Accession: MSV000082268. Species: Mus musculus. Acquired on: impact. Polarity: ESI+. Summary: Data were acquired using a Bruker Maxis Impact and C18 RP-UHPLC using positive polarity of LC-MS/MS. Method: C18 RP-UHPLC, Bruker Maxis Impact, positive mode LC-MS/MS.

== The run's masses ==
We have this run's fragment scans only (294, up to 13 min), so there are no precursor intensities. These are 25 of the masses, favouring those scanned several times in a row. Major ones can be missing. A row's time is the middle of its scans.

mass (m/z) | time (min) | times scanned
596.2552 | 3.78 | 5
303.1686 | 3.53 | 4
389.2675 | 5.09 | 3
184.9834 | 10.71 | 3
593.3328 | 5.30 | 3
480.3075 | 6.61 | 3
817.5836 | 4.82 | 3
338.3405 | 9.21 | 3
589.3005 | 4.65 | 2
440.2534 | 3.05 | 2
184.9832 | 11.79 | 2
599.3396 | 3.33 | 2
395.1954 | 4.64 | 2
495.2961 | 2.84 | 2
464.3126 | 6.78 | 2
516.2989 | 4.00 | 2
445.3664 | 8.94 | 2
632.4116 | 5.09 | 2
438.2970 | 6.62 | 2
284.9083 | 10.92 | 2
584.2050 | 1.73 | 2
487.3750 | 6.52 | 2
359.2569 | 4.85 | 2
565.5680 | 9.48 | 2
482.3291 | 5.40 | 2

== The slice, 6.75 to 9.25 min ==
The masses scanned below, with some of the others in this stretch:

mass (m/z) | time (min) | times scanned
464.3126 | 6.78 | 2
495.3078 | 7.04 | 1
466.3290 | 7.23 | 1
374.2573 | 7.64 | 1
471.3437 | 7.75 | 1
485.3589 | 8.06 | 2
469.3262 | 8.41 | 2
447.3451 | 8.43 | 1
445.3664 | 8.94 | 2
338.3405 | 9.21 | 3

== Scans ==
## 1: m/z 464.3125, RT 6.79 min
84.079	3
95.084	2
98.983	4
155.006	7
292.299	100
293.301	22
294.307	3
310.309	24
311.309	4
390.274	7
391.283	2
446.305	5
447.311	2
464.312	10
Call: Ion C23H47NO6P+, likely [M+H]+ of C23H46NO6P; structure open. Confidence 0.99. Likely class: Glycerophospholipids.
Annotated peaks:
  464.312 = precursor
  390.274 = C20H41NO4P+
  310.309 = C20H40NO+
  292.299 = C20H38N+
Chance of each structure for C23H46NO6P [M+H]+:
  CCCCCC=CCC=CCCCCCCCCNCCOP(=O)(O)OCC(O)CO (in silico) (14%)
  other (86%)

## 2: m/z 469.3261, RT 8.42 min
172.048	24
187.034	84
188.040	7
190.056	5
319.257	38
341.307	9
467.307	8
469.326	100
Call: Ion C28H46NaO4+, likely [M+Na]+ of C28H46O4; structure open. Confidence 0.92. Likely class: Prenol lipids. Another ion of the same compound would help confirm this.
Annotated peaks:
  469.326 = precursor
  187.034 = C9H8NaO3+

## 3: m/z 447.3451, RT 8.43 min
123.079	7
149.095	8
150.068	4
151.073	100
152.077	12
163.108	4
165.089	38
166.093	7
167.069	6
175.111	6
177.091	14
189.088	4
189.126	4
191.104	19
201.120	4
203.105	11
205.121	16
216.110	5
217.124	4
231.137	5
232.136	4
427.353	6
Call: Elutes with scan 2, and the two masses fit one molecule, C28H46O4, as [M+Na]+ there and [M+H]+ here. Tentatively 13'-Carboxy-gamma-tocopherol, Cc1c(O)cc2c(c1C)OC(C)(CCCC(C)CCCC(C)CCCC(C)C(=O)O)CC2 or a related isomer (C28H46O4, [M+H]+). Confidence 0.51.
Annotated peaks:
  205.121 = C13H17O2+
  203.105 = C13H15O2+
  191.104 = C12H15O2+
  189.126 = C13H17O+
  189.088 = C12H13O2+
  167.069 = C9H11O3+
  165.089 = C10H13O2+
  163.108 = C11H15O+
  151.073 = C9H11O2+
  149.095 = C10H13O+
  123.079 = C8H11O+
Chance of each structure for C28H46O4 [M+H]+:
  13'-Carboxy-gamma-tocopherol, Cc1c(O)cc2c(c1C)OC(C)(CCCC(C)CCCC(C)CCCC(C)C(=O)O)CC2 (47%)
  CC1=C(C)C(=O)C(CCC(C)CCCC(C)CCCC(C)CCCC(C)C(=O)O)=CC1=O (11%)
  COc1cc(C)c2c(c1)CCC(C)(CCCC(C)CCCC(C)CCCC(C)C(=O)O)O2 (3%)
  other (39%)

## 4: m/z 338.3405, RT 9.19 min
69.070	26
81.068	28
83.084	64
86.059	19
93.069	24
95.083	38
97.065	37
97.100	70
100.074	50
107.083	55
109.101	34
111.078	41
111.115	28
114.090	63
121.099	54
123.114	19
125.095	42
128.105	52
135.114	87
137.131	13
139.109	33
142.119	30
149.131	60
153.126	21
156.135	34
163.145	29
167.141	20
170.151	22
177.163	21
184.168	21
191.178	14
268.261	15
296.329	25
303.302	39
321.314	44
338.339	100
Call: Composition C22H44NO+; not identified further. Confidence 1.00. Likely class: Fatty Acyls.
Annotated peaks:
  338.339 = precursor
  321.314 = C22H41O+
  303.302 = C22H39+
  296.329 = C20H42N+
  268.261 = C17H34NO+
  184.168 = C11H22NO+
  177.163 = C13H21+
  170.151 = C10H20NO+
  167.141 = C11H19O+
  163.145 = C12H19+
  153.126 = C10H17O+
  149.131 = C11H17+
  139.109 = C9H15O+
  137.131 = C10H17+
  135.114 = C10H15+
  128.105 = C7H14NO+
  125.095 = C8H13O+
  121.099 = C9H13+
  114.090 = C6H12NO+
  111.115 = C8H15+
  111.078 = C7H11O+
  109.101 = C8H13+
  107.083 = C8H11+
  100.074 = C5H10NO+
  97.100 = C7H13+
  97.065 = C6H9O+
  95.083 = C7H11+
  93.069 = C7H9+
  86.059 = C4H8NO+
  83.084 = C6H11+
  81.068 = C6H9+
  69.070 = C5H9+

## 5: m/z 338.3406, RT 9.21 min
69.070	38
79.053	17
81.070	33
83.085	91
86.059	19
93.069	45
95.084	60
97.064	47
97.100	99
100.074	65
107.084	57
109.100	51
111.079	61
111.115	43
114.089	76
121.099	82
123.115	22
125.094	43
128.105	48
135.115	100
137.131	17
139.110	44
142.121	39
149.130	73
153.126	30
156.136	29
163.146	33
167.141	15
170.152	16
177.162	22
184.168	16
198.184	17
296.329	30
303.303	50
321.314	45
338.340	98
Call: Composition C22H44NO+; not identified further. Confidence 1.00. Likely class: Fatty Acyls.
Annotated peaks:
  338.340 = precursor
  321.314 = C22H41O+
  303.303 = C22H39+
  296.329 = C20H42N+
  198.184 = C12H24NO+
  184.168 = C11H22NO+
  177.162 = C13H21+
  170.152 = C10H20NO+
  167.141 = C11H19O+
  163.146 = C12H19+
  156.136 = C9H18NO+
  153.126 = C10H17O+
  149.130 = C11H17+
  142.121 = C8H16NO+
  139.110 = C9H15O+
  137.131 = C10H17+
  135.115 = C10H15+
  128.105 = C7H14NO+
  125.094 = C8H13O+
  123.115 = C9H15+
  121.099 = C9H13+
  114.089 = C6H12NO+
  111.115 = C8H15+
  111.079 = C7H11O+
  109.100 = C8H13+
  107.084 = C8H11+
  100.074 = C5H10NO+
  97.100 = C7H13+
  97.064 = C6H9O+
  95.084 = C7H11+
  93.069 = C7H9+
  86.059 = C4H8NO+
  83.085 = C6H11+
  81.070 = C6H9+
  79.053 = C6H7+
  69.070 = C5H9+

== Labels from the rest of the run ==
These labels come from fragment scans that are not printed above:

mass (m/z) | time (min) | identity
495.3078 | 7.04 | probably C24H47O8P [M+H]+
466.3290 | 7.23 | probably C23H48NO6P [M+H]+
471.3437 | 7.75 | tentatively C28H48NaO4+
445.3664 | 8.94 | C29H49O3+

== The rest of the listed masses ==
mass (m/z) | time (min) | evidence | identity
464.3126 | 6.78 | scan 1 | probably C23H46NO6P [M+H]+
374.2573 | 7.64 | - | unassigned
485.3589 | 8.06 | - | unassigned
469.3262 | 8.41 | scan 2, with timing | probably [M+Na]+ of the molecule that gives 447.3451 (tentatively 13'-Carboxy-gamma-tocopherol or an isomer)
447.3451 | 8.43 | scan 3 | tentatively 13'-Carboxy-gamma-tocopherol or an isomer, C28H46O4 [M+H]+
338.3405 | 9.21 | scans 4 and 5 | C22H44NO+

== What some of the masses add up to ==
- At 8.43 min, 2 masses probably come from one molecule, tentatively 13'-Carboxy-gamma-tocopherol or an isomer (C28H46O4): 447.3451 [M+H]+ and 469.3262 [M+Na]+.